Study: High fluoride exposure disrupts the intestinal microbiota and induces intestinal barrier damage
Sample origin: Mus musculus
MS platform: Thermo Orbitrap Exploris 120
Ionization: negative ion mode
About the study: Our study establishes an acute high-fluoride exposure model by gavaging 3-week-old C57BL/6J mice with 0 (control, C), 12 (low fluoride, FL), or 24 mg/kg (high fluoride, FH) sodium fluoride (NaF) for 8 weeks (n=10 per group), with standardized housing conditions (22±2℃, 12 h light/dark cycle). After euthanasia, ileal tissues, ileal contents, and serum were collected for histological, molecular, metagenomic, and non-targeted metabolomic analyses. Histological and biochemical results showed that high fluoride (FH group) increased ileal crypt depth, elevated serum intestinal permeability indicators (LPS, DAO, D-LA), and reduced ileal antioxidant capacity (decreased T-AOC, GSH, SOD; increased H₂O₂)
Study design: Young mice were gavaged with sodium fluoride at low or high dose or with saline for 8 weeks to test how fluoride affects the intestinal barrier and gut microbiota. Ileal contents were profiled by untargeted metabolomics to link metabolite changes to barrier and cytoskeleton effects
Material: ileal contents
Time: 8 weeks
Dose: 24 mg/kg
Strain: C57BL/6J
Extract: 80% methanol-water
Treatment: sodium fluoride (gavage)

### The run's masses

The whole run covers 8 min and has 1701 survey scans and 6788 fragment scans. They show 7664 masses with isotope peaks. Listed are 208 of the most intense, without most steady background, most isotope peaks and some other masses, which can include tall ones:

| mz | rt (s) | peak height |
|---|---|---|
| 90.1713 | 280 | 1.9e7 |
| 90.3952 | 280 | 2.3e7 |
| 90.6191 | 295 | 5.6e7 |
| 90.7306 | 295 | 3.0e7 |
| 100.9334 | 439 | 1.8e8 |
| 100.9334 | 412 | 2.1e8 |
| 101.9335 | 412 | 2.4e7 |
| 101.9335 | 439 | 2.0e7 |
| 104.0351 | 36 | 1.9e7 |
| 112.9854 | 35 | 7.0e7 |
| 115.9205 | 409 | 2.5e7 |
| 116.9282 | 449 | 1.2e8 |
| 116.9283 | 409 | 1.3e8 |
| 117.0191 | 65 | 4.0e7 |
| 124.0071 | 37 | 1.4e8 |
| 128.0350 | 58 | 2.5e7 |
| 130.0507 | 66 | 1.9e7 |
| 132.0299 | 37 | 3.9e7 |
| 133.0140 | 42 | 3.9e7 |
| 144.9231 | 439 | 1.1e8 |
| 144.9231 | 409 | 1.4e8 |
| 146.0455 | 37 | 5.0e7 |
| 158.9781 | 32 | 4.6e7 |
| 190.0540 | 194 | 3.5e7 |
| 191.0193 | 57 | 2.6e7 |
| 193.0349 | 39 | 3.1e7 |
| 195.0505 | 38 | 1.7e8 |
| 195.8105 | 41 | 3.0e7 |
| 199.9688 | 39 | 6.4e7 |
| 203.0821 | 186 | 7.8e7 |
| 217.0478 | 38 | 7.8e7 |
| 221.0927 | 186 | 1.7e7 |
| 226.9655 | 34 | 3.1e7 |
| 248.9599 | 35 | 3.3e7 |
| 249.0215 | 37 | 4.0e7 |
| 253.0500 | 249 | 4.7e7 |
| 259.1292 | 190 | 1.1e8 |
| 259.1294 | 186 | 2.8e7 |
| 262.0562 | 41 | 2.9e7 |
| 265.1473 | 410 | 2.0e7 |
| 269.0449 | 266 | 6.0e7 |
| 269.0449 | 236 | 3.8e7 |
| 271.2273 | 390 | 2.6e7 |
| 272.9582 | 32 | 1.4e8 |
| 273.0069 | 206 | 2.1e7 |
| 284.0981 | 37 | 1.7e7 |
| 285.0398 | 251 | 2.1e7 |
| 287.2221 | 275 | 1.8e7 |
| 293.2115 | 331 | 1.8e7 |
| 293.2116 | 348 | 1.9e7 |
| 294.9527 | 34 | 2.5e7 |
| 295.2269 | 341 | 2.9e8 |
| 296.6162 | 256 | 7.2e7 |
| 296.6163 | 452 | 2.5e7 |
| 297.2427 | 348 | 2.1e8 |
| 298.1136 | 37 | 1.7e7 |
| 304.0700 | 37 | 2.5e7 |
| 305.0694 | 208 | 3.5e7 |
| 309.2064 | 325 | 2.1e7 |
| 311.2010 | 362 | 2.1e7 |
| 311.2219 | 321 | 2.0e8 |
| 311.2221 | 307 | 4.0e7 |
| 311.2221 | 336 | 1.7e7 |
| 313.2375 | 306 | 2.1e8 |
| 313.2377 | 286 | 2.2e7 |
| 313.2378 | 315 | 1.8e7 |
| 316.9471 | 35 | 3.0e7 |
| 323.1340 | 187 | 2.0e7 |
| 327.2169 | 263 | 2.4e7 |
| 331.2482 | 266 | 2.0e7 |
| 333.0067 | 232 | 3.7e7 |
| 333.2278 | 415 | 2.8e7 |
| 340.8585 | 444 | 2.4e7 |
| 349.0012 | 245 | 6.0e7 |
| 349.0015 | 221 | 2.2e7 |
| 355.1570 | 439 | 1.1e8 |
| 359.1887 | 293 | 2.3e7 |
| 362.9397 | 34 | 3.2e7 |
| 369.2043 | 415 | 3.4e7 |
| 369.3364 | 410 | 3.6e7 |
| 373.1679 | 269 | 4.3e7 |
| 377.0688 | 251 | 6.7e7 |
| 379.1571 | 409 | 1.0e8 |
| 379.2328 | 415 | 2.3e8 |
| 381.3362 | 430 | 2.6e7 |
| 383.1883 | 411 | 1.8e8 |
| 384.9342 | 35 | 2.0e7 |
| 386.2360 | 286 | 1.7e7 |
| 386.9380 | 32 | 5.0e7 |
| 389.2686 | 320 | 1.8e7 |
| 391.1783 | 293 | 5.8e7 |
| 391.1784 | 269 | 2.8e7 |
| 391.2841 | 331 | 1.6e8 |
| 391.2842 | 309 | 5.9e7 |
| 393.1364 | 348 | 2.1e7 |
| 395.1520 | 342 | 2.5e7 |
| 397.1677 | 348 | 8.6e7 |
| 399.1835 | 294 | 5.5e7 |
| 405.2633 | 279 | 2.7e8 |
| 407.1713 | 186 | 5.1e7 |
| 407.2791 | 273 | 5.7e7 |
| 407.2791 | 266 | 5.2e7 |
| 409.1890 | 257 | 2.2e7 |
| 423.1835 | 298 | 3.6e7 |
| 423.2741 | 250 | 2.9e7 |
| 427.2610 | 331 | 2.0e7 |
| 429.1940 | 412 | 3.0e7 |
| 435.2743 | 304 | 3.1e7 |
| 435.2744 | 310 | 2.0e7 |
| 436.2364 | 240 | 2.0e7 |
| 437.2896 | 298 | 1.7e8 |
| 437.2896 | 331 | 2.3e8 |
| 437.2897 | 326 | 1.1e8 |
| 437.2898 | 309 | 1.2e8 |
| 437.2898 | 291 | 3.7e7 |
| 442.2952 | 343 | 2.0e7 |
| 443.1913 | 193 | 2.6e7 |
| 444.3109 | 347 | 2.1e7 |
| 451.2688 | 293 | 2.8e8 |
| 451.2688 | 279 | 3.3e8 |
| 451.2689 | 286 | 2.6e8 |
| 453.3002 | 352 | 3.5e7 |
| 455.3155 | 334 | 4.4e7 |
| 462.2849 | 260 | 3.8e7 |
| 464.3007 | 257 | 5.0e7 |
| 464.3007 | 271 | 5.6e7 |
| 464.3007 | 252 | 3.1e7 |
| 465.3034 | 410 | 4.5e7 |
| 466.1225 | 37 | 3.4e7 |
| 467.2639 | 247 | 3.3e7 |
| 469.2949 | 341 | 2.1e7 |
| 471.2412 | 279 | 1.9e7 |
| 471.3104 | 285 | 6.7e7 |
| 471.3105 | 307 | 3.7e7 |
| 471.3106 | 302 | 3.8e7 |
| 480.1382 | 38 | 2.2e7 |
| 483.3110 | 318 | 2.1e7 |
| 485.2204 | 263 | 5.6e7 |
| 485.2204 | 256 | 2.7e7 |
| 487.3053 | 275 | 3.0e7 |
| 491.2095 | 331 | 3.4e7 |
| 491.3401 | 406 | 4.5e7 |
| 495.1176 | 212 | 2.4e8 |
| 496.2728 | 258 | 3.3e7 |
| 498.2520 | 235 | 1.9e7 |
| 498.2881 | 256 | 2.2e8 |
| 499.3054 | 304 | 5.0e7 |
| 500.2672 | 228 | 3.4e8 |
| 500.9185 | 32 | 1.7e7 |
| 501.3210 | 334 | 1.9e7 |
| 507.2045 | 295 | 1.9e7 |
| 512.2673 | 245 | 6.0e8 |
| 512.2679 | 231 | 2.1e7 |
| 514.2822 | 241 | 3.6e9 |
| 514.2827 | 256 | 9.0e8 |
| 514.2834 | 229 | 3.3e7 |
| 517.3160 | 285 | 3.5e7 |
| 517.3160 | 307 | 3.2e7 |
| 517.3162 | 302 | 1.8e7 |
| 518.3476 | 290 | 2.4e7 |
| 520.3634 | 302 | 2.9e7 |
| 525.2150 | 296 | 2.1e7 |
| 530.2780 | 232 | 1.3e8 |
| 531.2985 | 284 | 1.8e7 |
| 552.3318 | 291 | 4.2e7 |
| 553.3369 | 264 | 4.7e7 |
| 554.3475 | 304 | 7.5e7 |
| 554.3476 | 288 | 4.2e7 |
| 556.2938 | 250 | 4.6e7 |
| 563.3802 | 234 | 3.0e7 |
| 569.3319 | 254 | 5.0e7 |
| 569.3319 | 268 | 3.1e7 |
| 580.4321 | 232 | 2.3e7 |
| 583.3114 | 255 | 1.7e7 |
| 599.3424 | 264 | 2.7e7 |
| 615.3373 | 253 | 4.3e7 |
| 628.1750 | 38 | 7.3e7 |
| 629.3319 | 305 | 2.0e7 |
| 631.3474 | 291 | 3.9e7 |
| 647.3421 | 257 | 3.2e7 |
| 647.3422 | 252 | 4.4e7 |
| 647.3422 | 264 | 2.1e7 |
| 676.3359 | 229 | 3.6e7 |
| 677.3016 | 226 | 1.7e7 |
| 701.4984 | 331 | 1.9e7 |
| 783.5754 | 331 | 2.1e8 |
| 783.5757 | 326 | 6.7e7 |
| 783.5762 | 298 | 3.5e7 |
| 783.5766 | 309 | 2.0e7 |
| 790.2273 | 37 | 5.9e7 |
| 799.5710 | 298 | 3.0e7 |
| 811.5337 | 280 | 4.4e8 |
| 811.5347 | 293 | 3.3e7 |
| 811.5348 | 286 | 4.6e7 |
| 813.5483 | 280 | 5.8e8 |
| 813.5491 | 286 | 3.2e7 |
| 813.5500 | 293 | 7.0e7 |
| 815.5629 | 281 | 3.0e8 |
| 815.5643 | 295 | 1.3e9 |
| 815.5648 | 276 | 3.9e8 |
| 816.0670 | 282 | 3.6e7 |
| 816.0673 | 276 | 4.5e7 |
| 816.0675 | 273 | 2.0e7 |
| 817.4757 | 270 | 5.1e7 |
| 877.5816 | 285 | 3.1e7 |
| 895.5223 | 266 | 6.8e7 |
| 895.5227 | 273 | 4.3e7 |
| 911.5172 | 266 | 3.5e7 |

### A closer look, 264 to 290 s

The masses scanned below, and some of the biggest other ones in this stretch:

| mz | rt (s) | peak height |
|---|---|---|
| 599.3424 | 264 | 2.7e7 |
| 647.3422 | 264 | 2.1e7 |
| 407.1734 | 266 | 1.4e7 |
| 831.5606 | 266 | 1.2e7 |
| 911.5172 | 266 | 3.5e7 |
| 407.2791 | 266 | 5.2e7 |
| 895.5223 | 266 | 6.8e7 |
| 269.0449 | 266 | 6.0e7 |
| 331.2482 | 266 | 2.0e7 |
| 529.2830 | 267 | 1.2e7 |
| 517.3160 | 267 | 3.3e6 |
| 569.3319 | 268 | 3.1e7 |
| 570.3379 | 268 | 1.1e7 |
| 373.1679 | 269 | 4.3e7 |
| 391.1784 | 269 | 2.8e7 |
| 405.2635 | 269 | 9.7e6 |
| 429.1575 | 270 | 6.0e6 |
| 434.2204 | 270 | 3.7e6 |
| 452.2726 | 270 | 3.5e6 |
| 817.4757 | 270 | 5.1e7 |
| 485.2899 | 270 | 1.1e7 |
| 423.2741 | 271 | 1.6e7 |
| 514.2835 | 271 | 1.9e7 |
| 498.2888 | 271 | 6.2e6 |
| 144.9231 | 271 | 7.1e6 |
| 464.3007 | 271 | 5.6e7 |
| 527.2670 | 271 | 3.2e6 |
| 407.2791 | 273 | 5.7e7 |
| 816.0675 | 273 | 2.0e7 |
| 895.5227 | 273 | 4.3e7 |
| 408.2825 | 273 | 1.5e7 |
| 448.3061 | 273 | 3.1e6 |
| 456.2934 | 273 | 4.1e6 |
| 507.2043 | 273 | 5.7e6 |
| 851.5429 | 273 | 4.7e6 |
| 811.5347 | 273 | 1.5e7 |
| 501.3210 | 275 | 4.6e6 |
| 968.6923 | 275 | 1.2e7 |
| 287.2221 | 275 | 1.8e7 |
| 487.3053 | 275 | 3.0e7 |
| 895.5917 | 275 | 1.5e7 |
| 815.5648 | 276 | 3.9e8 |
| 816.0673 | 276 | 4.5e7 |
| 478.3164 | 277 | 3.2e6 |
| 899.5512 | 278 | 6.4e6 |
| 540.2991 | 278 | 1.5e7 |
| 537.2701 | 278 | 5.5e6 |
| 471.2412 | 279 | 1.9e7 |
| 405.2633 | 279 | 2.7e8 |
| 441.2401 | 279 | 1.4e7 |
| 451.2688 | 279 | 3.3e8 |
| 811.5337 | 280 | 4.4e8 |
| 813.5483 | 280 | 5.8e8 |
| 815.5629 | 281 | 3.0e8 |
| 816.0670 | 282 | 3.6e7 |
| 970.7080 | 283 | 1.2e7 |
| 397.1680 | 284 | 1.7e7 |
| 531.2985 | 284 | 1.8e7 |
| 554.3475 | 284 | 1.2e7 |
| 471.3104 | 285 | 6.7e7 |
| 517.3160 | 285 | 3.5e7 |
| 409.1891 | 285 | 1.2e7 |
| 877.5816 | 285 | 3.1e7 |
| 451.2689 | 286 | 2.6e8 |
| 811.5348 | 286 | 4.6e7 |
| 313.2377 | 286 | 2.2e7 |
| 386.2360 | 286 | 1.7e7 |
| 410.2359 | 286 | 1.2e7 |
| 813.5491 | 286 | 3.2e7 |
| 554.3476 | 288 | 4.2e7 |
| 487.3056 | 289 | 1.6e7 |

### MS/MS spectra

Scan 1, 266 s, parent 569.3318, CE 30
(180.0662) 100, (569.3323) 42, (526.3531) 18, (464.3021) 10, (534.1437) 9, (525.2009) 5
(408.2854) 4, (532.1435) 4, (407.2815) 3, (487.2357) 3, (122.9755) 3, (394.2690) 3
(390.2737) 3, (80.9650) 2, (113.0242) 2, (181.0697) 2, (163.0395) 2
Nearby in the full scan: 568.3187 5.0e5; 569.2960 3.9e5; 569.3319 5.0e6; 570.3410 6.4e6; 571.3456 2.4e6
Tentative composition C30H49O10-. This scan alone may not settle the call. Much of the strong signal is not assigned to this ion.

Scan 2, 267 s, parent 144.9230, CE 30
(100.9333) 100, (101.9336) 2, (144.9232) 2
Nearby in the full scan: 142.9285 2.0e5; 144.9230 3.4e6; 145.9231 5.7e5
Reads as inorganic or metal-containing ion. This scan alone may not settle the call.

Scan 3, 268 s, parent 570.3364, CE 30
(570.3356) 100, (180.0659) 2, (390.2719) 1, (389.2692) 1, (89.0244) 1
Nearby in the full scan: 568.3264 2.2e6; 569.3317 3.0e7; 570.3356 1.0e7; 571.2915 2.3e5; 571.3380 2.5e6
Tentative composition C30H49O10-. The selected precursor is its M+1 isotope peak.

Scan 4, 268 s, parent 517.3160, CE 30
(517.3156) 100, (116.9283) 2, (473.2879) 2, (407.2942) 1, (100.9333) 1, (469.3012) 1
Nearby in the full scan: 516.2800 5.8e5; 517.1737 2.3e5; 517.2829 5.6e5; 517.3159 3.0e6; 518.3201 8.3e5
Tentative composition C30H45O7-.

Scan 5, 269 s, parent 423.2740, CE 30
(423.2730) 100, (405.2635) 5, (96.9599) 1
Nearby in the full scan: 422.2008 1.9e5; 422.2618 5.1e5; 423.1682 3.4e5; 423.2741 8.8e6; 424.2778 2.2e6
Tentative composition C24H39O6-. This ion alone may not settle the call.
Annotated peaks:
  423.2730 C24H39O6- precursor
  405.2635 C24H37O5- (loss of H2O)

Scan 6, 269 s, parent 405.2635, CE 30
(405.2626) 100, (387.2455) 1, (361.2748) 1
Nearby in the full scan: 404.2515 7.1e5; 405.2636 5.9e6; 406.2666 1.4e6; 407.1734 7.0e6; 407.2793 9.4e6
Elutes with scan 5, which has this ion among its fragments, so it may be a piece broken off in the ion source. Without that clue: Tentative composition C24H37O5-. This scan alone may not settle the call.

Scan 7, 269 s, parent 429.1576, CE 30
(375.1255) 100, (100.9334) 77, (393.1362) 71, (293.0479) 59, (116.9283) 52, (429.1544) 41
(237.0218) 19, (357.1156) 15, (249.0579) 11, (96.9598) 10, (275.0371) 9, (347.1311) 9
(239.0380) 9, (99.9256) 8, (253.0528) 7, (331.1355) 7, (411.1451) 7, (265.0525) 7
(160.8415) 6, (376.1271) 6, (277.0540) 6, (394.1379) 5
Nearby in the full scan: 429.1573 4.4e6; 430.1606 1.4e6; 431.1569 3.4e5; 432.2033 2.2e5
Losses from the precursor: 2 H2O to 393.1362, 3 H2O to 375.1255.

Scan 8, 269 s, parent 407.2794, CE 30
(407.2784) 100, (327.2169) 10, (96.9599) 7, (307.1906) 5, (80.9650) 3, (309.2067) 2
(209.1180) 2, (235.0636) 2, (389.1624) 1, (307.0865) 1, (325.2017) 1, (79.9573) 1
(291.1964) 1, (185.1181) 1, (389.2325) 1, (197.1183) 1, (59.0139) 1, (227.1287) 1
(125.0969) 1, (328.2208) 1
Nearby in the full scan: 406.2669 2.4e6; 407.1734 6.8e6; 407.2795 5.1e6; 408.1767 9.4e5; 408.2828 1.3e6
Composition C24H39O5-; not identified further. This scan alone may not settle the call. The spectrum may be mixed.
Annotated peaks:
  407.2784 C24H39O5- precursor
  327.2169 C18H31O5- (loss of C6H8)
  325.2017 C18H29O5- (loss of C6H10)
  309.2067 C18H29O4- (loss of C6H10O)
  307.1906 C18H27O4- (loss of C6H12O)
  291.1964 C18H27O3- (loss of C6H12O2)
  227.1287 C12H19O4- (loss of C12H20O)
  209.1180 C12H17O3- (loss of C12H22O2)
  197.1183 C11H17O3-
  185.1181 C10H17O3-
  125.0969 C8H13O-
  59.0139 C2H3O2-

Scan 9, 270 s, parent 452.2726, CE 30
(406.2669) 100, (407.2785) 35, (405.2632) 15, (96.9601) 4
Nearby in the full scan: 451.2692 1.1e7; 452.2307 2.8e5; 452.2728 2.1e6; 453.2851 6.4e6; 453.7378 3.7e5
Composition C25H39O7-; not identified further. The selected precursor is its M+1 isotope peak.

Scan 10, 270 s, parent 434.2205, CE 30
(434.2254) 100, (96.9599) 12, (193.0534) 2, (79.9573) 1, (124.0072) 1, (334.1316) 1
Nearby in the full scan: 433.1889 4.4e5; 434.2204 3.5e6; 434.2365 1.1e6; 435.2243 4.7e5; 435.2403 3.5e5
Tentative formulas, best first: C20H36NO7S- 0.31.

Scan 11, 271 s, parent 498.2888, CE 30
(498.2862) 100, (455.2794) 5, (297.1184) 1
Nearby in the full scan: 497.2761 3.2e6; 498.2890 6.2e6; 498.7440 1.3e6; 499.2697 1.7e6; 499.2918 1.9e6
Tentative composition C26H44NO6S-. This scan alone may not settle the call.

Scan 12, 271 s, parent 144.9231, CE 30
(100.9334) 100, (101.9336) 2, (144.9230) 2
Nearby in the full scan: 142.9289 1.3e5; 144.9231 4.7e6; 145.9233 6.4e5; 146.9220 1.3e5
Reads as inorganic or metal-containing ion. This scan alone may not settle the call.

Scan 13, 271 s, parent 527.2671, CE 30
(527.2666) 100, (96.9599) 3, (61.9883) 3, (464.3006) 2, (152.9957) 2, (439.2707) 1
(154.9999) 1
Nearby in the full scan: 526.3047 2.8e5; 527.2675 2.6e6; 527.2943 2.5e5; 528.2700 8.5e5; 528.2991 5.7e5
Composition C27H43O8S-; not identified further. This ion alone may not settle the call.

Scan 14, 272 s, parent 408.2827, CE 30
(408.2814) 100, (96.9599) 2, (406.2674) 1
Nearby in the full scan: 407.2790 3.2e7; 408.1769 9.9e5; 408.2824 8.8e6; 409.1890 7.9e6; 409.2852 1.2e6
Composition C24H39O5-; not identified further. The selected precursor is its M+1 isotope peak.

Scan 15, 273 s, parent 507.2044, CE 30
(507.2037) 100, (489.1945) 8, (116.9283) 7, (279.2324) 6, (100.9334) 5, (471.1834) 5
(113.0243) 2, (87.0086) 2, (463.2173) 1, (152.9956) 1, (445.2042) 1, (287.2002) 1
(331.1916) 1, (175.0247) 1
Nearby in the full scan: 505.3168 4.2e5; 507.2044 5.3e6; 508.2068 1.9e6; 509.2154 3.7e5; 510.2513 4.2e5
Losses from the precursor: H2O to 489.1945, 2 H2O to 471.1834. Small ions: 113.0243 C5H5O3-, 87.0086 C3H3O3-.

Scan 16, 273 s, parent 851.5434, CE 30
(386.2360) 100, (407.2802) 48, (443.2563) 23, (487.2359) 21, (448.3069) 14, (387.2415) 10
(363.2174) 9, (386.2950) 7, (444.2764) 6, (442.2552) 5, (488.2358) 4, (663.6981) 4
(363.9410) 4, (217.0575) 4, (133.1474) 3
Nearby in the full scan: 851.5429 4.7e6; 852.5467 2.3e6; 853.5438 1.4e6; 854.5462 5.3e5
Composition C48H80ClO10-; not identified further. This ion alone may not settle the call.

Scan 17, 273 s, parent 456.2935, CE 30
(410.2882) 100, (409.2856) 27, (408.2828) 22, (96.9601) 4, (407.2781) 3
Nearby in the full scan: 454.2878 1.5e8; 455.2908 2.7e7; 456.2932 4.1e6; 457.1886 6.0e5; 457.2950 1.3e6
Losses from the precursor: CH2O2 to 410.2882. Tentative formulas, best first: C28H42NO2S- 0.20.

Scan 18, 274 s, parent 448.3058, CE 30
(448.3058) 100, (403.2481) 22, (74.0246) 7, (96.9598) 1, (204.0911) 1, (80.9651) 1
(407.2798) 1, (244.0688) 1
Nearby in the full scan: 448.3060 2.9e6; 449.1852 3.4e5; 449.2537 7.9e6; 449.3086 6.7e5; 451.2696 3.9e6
Tentative composition C26H42NO5-.
Annotated peaks:
  448.3058 C26H42NO5- precursor
  403.2481 C24H35O5- (loss of C2H7N)
  74.0246 C2H4NO2-
Possible structures for C26H43NO5 [M-H]- (probability):
  glycodeoxycholic acid, CC(CCC(=O)NCC(=O)O)C1CCC2C3CCC4CC(O)CCC4(C)C3CC(O)C12C (0.16)
  Glycohyodeoxycholic acid, CC(CCC(=O)NCC(=O)O)C1CCC2C3CC(O)C4CC(O)CCC4(C)C3CCC12C (0.07)
  CC(CCC(=O)O)C1CCC2C3C(O)CC4CC(OC(=O)CN)CCC4(C)C3CCC12C (0.04)
  CC(CCC(=O)NCC(=O)O)C1CCC2C3C(O)CC4C(O)CCCC4(C)C3CCC12C (0.03)
  none of these (0.70)

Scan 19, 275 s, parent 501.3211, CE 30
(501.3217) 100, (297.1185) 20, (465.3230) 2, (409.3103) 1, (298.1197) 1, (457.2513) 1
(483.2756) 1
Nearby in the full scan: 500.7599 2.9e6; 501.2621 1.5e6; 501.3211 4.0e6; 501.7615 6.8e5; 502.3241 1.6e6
Tentative composition C30H45O6-. This scan alone may not settle the call. The spectrum may be mixed.

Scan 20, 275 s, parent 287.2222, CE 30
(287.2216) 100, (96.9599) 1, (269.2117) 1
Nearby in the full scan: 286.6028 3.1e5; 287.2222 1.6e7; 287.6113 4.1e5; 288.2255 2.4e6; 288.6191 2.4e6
Composition C16H31O4-; not identified further.

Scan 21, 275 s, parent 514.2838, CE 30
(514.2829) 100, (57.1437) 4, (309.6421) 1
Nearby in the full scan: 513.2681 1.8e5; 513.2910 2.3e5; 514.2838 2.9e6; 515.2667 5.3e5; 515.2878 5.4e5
Tentative composition C26H44NO7S-. This scan alone may not settle the call.

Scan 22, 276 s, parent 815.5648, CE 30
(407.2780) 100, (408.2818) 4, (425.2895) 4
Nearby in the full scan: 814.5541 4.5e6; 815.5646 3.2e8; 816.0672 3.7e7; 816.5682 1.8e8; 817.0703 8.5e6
Composition C48H79O10-; not identified further. This scan alone may not settle the call.

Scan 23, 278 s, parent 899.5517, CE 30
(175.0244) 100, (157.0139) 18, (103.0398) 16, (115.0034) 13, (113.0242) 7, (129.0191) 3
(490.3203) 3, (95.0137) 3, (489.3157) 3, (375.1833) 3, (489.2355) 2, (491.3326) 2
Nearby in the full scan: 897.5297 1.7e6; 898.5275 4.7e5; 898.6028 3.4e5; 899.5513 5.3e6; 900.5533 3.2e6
Small ions: 157.0139 C6H5O5-, 115.0034 C4H3O4-, 113.0242 C5H5O3-, 103.0398 C4H7O3-.

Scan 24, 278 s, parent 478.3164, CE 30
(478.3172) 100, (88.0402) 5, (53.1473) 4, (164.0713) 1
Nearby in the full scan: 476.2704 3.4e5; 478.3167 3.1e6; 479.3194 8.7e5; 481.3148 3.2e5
Tentative composition C27H44NO6-. Likely class: Steroids and steroid derivatives.
Annotated peaks:
  478.3172 C27H44NO6- precursor
  164.0713 C9H10NO2-
  88.0402 C3H6NO2-
Possible structures for C27H45NO6 [M-H]- (probability):
  Cholylsarcosine, CC(CCC(=O)N(C)CC(=O)O)C1CCC2C3C(O)CC4CC(O)CCC4(C)C3CC(O)C12C (0.08)
  Ala-CA, CC(NC(=O)CCC(C)C1CCC2C3C(O)CC4CC(O)CCC4(C)C3CC(O)C12C)C(=O)O (0.06)
  none of these (0.86)

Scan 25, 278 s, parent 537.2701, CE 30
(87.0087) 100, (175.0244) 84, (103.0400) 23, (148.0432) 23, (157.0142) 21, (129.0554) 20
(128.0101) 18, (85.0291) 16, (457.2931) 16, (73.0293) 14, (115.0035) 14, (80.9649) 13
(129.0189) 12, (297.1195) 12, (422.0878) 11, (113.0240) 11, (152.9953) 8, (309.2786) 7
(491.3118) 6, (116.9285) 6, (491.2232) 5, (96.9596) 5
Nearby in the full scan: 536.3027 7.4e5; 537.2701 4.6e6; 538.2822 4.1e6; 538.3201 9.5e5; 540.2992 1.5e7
Small ions: 157.0142 C6H5O5-, 129.0554 C6H9O3-, 129.0189 C5H5O4-, 115.0035 C4H3O4-, 113.0240 C5H5O3-, 103.0400 C4H7O3-, 87.0087 C3H3O3-, 85.0291 C4H5O2-, 73.0293 C3H5O2-.

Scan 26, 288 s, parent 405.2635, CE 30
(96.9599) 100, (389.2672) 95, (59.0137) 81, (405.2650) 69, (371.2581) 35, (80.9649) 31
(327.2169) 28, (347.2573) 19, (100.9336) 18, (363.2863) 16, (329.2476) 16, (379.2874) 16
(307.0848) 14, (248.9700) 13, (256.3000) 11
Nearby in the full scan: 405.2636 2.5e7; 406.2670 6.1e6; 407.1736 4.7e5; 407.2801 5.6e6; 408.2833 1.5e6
Tentative composition C24H37O5-. This scan alone may not settle the call.

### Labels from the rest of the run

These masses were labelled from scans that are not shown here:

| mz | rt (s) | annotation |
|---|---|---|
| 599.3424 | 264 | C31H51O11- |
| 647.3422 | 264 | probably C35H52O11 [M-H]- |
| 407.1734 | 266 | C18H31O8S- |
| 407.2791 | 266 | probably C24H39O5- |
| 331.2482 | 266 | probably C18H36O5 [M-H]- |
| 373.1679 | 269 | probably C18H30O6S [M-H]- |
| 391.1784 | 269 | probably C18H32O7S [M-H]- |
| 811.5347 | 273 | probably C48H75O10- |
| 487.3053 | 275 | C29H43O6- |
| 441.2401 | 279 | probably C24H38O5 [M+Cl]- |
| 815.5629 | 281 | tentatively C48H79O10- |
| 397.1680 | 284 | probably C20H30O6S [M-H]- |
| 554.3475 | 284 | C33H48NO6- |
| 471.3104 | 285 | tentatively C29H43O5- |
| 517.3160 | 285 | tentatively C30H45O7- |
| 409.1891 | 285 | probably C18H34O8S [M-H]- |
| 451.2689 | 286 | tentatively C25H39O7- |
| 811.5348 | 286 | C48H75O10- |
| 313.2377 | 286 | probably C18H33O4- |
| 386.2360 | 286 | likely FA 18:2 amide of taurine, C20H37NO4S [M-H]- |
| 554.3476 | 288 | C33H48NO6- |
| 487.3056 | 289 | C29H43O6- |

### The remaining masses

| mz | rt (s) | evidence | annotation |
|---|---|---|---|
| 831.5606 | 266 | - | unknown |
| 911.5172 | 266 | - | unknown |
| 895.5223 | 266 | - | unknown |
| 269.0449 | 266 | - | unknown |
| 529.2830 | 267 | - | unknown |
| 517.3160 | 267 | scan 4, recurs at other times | tentatively C30H45O7- (perhaps background, or a peak's tail) |
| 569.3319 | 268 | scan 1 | tentatively C30H49O10- (the spectrum may be mixed) |
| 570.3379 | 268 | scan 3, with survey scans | probably an isotope peak of 569.3319 |
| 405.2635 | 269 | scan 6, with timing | C24H37O5-, probably an in-source fragment of the molecule that gives 423.2741 (tentatively C24H39O6-) |
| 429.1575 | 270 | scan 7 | unknown |
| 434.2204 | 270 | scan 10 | unknown |
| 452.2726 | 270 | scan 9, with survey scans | probably an isotope peak of 451.2692 |
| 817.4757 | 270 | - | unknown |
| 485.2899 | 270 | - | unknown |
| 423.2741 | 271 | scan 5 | tentatively C24H39O6- |
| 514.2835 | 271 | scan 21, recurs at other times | tentatively C26H44NO7S- (perhaps background, or a peak's tail) |
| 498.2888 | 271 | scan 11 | tentatively C26H44NO6S- |
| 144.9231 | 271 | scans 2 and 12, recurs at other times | probably an inorganic or metal-containing ion (perhaps background, or a peak's tail) |
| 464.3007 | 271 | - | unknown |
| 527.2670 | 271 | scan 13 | probably C27H43O8S- |
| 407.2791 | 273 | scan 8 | probably C24H39O5- (the spectrum may be mixed) |
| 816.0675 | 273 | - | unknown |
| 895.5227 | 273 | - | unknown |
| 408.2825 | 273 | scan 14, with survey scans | probably an isotope peak of 407.2791 |
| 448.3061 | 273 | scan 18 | tentatively C26H42NO5- |
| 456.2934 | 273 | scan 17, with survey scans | probably an isotope peak of 453.2843 |
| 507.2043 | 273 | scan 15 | unknown |
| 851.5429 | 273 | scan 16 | probably C48H80ClO10- |
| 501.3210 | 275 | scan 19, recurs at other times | tentatively C30H45O6- (the spectrum may be mixed) (perhaps background, or a peak's tail) |
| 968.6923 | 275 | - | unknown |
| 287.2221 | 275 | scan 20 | probably C16H31O4- |
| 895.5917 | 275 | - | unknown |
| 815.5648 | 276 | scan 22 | probably C48H79O10- |
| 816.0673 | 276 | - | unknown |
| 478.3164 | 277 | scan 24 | tentatively C27H44NO6- |
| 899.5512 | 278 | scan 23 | unknown |
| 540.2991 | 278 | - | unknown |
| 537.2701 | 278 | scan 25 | unknown |
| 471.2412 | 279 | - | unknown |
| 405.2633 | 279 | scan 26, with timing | probably [M-H]- of the molecule that gives 441.2401 (C24H38O5) |
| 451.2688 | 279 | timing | probably [M+HCOO]- of the molecule that gives 441.2401 (C24H38O5) |
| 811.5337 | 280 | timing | probably [2M-H]- of the molecule that gives 441.2401 (C24H38O5) |
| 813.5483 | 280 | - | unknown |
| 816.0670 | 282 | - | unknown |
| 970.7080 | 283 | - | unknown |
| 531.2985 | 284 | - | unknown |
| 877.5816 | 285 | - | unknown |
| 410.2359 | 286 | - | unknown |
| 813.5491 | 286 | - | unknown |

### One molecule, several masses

- At 279 s, 4 masses probably come from one molecule, C24H38O5: 441.2401 [M+Cl]-, 405.2633 [M-H]-, 451.2688 [M+HCOO]- and 811.5337 [2M-H]-.